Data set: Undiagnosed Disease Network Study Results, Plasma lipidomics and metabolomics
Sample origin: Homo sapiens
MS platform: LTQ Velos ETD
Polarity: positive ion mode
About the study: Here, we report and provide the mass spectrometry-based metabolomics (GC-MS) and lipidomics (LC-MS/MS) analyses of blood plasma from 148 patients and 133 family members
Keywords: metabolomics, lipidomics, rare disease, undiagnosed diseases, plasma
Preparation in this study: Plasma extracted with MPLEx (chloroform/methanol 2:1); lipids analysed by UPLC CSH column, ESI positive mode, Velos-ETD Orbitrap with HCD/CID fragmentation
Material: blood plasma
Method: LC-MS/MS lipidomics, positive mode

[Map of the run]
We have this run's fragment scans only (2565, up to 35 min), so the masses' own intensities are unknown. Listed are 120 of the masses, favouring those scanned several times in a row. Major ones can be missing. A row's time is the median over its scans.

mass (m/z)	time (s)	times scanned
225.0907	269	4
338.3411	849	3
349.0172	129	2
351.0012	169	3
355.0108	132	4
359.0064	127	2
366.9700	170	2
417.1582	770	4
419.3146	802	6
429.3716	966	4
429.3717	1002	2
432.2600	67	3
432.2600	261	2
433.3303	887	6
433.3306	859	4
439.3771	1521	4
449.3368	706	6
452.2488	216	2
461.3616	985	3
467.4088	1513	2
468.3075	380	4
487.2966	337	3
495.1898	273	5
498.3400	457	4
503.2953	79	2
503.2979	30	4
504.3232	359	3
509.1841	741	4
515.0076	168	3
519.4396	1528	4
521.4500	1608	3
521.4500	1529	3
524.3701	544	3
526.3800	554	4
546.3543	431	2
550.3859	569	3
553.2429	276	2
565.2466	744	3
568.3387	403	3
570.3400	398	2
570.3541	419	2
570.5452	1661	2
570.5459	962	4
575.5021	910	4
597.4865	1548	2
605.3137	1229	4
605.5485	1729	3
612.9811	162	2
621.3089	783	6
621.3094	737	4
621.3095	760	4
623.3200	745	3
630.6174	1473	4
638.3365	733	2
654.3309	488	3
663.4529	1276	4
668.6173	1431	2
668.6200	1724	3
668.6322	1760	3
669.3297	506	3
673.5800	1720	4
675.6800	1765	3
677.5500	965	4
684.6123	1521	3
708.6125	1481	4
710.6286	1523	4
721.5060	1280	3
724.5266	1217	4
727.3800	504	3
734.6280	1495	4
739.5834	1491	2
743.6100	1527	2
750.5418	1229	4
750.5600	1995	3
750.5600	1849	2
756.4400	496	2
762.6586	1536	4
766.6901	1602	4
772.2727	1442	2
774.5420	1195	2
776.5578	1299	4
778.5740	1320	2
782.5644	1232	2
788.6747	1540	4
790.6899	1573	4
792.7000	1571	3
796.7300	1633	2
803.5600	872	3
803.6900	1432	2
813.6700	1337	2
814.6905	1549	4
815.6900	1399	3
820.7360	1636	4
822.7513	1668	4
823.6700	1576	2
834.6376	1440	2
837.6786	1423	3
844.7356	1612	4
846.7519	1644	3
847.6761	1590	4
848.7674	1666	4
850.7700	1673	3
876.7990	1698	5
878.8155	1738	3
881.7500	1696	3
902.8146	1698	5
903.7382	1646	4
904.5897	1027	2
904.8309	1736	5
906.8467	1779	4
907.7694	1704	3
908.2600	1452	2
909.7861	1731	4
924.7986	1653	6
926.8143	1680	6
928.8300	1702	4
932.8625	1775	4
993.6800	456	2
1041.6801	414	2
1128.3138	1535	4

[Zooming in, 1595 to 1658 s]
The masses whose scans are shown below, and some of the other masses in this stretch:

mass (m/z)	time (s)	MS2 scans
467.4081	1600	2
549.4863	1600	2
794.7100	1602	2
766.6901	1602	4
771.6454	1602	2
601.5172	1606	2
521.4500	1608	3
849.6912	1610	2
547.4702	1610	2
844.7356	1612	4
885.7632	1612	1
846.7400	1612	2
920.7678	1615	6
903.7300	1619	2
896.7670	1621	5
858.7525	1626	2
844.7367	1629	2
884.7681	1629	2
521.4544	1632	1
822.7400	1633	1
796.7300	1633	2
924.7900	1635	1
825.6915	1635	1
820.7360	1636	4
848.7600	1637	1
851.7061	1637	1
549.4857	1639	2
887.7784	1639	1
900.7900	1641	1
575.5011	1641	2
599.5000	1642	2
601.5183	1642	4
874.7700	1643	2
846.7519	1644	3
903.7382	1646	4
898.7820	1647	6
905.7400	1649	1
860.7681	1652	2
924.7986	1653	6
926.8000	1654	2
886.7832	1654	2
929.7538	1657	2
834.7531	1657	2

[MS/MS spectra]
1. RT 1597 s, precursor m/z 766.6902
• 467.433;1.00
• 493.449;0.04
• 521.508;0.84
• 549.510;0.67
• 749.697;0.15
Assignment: The ion is C47H92NO6+. A better scan would help confirm this.

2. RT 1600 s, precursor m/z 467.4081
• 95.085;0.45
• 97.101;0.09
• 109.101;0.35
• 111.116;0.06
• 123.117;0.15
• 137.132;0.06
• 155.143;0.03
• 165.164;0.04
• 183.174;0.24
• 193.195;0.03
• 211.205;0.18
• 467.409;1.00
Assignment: Best ion formula, uncertain: C29H55O4+.
Peak formulas, by exact mass:
  95.085 = C7H11+
  97.101 = C7H13+
  109.101 = C8H13+
  111.116 = C8H15+
  123.117 = C9H15+
  137.132 = C10H17+
  155.143 = C10H19O+
  165.164 = C12H21+
  183.174 = C12H23O+
  193.195 = C14H25+
  211.205 = C14H27O+
  467.409 = precursor

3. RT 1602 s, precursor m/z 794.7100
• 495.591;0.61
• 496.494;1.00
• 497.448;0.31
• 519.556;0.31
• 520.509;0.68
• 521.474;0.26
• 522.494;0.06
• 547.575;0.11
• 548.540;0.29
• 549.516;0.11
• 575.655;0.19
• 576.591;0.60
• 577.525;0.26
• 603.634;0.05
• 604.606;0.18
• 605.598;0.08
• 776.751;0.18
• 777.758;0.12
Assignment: Best ion formula, uncertain: C49H94NO6+. The selected precursor is its M+2 isotope peak.

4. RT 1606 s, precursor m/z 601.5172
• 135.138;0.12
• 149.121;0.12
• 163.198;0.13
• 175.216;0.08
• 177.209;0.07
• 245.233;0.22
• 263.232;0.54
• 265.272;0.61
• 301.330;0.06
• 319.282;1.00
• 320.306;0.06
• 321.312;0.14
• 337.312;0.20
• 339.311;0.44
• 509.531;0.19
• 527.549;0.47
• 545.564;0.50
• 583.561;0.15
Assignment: Best ion formula, uncertain: C39H69O4+.

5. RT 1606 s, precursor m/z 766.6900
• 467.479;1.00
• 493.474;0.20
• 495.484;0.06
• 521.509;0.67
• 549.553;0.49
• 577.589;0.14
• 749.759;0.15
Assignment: Best ion formula, uncertain: C47H92NO6+. A better scan would help confirm this.

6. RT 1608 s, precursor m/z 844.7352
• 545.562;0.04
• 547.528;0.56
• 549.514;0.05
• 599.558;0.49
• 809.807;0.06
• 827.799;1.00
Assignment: Best ion formula, uncertain: C53H98NO6+. A better scan would help confirm this.

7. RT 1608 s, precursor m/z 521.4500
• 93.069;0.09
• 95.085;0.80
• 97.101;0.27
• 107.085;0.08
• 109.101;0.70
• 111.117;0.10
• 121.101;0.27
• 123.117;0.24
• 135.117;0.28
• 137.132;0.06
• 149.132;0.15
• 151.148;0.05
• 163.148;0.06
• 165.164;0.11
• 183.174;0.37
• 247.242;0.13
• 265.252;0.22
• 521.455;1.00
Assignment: Small ions: 165.164 C12H21+, 163.148 C12H19+, 151.148 C11H19+, 149.132 C11H17+, 137.132 C10H17+, 135.117 C10H15+, 123.117 C9H15+, 121.101 C9H13+, 111.117 C8H15+, 109.101 C8H13+, 107.085 C8H11+, 97.101 C7H13+, 95.085 C7H11+, 93.069 C7H9+. Ranked ion formulas (unconfirmed): C28H61N2O6+ 0.09. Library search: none.

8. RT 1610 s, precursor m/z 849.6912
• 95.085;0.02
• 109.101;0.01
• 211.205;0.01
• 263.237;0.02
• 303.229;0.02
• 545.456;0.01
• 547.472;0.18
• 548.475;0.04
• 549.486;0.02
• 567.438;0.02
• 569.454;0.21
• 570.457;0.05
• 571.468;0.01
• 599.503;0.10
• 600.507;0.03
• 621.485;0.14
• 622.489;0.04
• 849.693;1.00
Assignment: Best ion formula, uncertain: C53H94NaO6+.
Peak formulas, by exact mass:
  95.085 = C7H11+
  109.101 = C8H13+
  211.205 = C14H27O+
  263.237 = C18H31O+
  303.229 = C18H32NaO2+
  547.472 = C35H63O4+
  571.468 = C35H64NaO4+
  599.503 = C39H67O4+
  621.485 = C39H66NaO4+
  849.693 = precursor

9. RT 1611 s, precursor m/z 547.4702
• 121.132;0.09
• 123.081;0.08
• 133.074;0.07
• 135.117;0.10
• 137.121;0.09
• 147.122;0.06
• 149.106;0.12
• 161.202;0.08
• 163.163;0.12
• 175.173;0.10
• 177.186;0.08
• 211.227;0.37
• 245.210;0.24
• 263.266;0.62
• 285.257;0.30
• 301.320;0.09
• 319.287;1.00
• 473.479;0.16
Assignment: The ion is C35H63O4+. A better scan would help confirm this.

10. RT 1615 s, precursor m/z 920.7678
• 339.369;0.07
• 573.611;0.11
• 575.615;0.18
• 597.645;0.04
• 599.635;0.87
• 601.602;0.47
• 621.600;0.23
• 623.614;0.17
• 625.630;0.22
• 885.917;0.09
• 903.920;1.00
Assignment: Best ion formula, uncertain: C59H102NO6+.

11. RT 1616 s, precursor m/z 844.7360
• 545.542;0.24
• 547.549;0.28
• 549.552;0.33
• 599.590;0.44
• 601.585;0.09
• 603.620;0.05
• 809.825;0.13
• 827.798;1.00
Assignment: Best ion formula, uncertain: C53H98NO6+.

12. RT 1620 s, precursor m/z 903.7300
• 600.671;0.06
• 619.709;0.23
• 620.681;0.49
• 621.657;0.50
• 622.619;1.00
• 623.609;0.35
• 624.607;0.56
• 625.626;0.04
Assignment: Best ion formula, uncertain: C57H98NaO6+. The selected precursor is its M+2 isotope peak.

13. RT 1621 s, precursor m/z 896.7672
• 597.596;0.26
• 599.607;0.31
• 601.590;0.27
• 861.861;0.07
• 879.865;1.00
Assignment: Best ion formula, uncertain: C57H102NO6+. Much of the strong signal is not assigned to this ion.

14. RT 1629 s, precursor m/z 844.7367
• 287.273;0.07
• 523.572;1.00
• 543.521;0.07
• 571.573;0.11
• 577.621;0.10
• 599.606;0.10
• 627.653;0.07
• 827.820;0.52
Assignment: Best ion formula, uncertain: C53H98NO6+.

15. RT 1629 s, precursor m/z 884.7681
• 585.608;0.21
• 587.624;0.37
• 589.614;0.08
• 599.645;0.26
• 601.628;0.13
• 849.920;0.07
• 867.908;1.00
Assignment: Best ion formula, uncertain: C56H102NO6+. Much of the strong signal is not assigned to this ion.

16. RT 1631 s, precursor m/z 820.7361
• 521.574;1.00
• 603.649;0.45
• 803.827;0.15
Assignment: The ion is C51H98NO6+. A better scan would help confirm this.

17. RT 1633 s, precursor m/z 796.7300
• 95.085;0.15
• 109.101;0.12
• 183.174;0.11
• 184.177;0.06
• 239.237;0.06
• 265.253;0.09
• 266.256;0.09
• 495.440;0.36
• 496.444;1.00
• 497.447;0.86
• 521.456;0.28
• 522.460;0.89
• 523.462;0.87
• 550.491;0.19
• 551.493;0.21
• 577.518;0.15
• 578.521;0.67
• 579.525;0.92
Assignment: Small ions: 109.101 C8H13+, 95.085 C7H11+. No formula scored well. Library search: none.

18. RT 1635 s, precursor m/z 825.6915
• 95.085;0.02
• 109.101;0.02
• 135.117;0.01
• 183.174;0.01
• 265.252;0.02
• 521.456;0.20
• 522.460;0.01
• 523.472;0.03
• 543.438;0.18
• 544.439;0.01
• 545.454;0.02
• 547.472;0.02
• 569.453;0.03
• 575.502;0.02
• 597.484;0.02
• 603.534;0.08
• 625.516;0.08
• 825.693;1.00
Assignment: Ion C51H94NaO6+, likely [M+Na]+ of C51H94O6; structure open. Likely class: Glycerolipids.
Peak formulas, by exact mass:
  95.085 = C7H11+
  109.101 = C8H13+
  135.117 = C10H15+
  183.174 = C12H23O+
  265.252 = C18H33O+
  521.456 = C33H61O4+
  523.472 = C33H63O4+
  547.472 = C35H63O4+
  569.453 = C35H62NaO4+
  597.484 = C37H66NaO4+
  625.516 = C39H70NaO4+
  825.693 = precursor

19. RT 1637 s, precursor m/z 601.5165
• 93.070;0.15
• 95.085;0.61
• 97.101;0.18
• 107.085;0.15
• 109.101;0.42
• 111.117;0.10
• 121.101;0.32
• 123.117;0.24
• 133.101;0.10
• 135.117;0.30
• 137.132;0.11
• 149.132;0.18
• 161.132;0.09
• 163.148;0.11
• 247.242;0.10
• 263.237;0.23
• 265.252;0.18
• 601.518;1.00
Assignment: Ion C39H69O4+, likely [M+H-H2O]+ of C39H70O5; structure open.
Peak formulas, by exact mass:
  93.070 = C7H9+
  95.085 = C7H11+
  97.101 = C7H13+
  107.085 = C8H11+
  109.101 = C8H13+
  111.117 = C8H15+
  121.101 = C9H13+
  123.117 = C9H15+
  133.101 = C10H13+
  135.117 = C10H15+
  137.132 = C10H17+
  149.132 = C11H17+
  161.132 = C12H17+
  163.148 = C12H19+
  247.242 = C18H31+
  263.237 = C18H31O+
  265.252 = C18H33O+
  601.518 = precursor

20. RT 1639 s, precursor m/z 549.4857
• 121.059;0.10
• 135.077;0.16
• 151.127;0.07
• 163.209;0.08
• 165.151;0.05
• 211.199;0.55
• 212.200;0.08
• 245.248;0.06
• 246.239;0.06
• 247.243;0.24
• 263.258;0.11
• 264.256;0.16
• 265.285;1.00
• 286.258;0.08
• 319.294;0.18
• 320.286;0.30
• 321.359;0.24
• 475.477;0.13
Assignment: The ion is C35H65O4+. A better scan would help confirm this.

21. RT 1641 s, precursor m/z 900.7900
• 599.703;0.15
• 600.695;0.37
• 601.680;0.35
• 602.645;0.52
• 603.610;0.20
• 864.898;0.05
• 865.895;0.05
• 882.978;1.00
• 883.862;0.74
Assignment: Best ion formula, uncertain: C57H104NO6+. The selected precursor is its M+2 isotope peak.

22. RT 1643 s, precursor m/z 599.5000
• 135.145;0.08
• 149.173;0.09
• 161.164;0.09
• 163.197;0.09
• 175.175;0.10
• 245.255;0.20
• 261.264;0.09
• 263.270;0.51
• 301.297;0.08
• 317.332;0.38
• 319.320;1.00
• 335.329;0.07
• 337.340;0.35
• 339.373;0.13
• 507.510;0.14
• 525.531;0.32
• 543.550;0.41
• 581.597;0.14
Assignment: Best ion formula, uncertain: C39H67O4+. A better scan would help confirm this.

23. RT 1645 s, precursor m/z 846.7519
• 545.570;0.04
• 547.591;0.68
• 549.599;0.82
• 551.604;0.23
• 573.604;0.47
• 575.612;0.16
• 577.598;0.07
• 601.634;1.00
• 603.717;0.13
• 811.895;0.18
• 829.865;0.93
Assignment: The ion is C53H100NO6+. A better scan would help confirm this.

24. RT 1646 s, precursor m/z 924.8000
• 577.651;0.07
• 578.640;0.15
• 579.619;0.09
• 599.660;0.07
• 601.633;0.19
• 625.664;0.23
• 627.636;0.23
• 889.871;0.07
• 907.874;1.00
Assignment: Best ion formula, uncertain: C59H106NO6+. Much of the strong signal is not assigned to this ion.

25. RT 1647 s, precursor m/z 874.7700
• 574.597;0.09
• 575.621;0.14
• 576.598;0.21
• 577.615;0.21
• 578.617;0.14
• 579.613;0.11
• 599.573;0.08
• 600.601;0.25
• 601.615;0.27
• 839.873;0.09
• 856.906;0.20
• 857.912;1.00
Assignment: Best ion formula, uncertain: C55H102NO6+. The selected precursor is its M+2 isotope peak.

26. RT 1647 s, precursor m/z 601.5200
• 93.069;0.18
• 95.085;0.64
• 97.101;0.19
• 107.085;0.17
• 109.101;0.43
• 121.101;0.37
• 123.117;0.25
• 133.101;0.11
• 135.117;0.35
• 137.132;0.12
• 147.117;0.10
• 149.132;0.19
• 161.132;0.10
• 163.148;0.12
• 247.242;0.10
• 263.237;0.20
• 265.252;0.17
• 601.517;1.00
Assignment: Ion C39H69O4+, likely [M+H-H2O]+ of C39H70O5; structure open.
Peak formulas, by exact mass:
  93.069 = C7H9+
  95.085 = C7H11+
  97.101 = C7H13+
  107.085 = C8H11+
  109.101 = C8H13+
  121.101 = C9H13+
  123.117 = C9H15+
  133.101 = C10H13+
  135.117 = C10H15+
  137.132 = C10H17+
  147.117 = C11H15+
  149.132 = C11H17+
  161.132 = C12H17+
  163.148 = C12H19+
  247.242 = C18H31+
  263.237 = C18H31O+
  265.252 = C18H33O+
  601.517 = precursor

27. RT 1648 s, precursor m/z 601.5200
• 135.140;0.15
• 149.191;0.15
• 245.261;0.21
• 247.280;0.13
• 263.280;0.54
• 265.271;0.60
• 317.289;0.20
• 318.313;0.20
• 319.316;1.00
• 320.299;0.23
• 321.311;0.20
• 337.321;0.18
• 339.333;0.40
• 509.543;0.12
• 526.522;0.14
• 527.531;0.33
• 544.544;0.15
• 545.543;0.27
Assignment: Best ion formula, uncertain: C39H69O4+. A better scan would help confirm this.

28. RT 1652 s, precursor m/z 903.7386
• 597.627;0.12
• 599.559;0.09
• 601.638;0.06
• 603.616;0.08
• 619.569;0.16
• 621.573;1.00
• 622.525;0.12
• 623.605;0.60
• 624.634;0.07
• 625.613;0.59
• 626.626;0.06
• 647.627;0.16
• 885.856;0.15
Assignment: Best ion formula, uncertain: C57H100NaO6+. A better scan would help confirm this.

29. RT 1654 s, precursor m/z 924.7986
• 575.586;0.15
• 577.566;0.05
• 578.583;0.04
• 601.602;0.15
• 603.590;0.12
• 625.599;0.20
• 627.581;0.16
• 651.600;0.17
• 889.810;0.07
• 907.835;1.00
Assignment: The ion is C59H106NO6+. A better scan would help confirm this. Much of the strong signal is not assigned to this ion.

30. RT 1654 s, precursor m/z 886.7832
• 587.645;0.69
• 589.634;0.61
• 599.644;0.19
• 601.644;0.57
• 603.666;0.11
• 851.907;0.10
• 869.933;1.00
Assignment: Best ion formula, uncertain: C56H104NO6+.

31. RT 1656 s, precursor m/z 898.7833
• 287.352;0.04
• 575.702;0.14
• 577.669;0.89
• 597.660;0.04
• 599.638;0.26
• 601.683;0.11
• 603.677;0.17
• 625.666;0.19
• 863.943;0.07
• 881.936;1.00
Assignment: Best ion formula, uncertain: C57H104NO6+.

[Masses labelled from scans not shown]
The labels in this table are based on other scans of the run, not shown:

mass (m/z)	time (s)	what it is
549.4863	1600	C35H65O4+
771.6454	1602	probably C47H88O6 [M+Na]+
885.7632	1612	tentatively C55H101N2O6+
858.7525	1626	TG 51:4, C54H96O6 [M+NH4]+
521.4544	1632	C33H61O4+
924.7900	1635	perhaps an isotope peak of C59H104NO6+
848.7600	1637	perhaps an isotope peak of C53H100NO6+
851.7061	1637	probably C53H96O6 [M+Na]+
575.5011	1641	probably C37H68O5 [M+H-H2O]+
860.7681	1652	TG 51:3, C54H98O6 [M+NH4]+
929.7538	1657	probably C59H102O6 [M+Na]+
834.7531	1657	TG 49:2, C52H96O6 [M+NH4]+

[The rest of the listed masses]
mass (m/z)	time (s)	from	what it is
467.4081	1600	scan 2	tentatively C29H55O4+
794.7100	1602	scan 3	perhaps an isotope peak of C49H94NO6+
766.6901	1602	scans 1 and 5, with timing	probably [M+NH4]+ of the molecule that gives 771.6454 (C47H88O6)
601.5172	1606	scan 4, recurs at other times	tentatively C39H69O4+ (perhaps background, or a peak's tail)
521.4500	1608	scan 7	unknown
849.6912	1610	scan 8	tentatively C53H94NaO6+
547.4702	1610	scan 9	probably C35H63O4+
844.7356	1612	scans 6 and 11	tentatively C53H98NO6+
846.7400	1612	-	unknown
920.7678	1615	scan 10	tentatively C59H102NO6+
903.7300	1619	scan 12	perhaps an isotope peak of C57H98NaO6+
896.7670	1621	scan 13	tentatively C57H102NO6+ (the spectrum may be mixed)
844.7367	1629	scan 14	tentatively C53H98NO6+
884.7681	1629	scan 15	tentatively C56H102NO6+ (the spectrum may be mixed)
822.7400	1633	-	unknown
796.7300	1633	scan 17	unknown
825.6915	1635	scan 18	probably C51H94O6 [M+Na]+
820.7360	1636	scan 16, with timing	probably [M+NH4]+ of the molecule that gives 825.6915 (C51H94O6)
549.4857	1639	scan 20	probably C35H65O4+
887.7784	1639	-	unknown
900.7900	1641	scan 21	perhaps an isotope peak of C57H104NO6+
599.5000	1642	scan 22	tentatively C39H67O4+
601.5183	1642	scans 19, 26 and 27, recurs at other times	probably C39H70O5 [M+H-H2O]+ (perhaps background, or a peak's tail)
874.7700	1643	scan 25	perhaps an isotope peak of C55H102NO6+
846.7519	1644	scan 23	probably C53H100NO6+
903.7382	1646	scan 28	tentatively C57H100NaO6+
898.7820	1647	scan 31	tentatively C57H104NO6+
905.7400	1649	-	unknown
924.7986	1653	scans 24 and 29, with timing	probably [M+NH4]+ of the molecule that gives 929.7538 (C59H102O6)
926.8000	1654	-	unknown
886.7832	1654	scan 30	tentatively C56H104NO6+

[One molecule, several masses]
- At 1602 s, 2 masses probably come from one molecule, C47H88O6: 771.6454 [M+Na]+ and 766.6901 [M+NH4]+.
- At 1635 s, 2 masses probably come from one molecule, C51H94O6: 825.6915 [M+Na]+ and 820.7360 [M+NH4]+.
- At 1657 s, 2 masses probably come from one molecule, C59H102O6: 929.7538 [M+Na]+ and 924.7986 [M+NH4]+.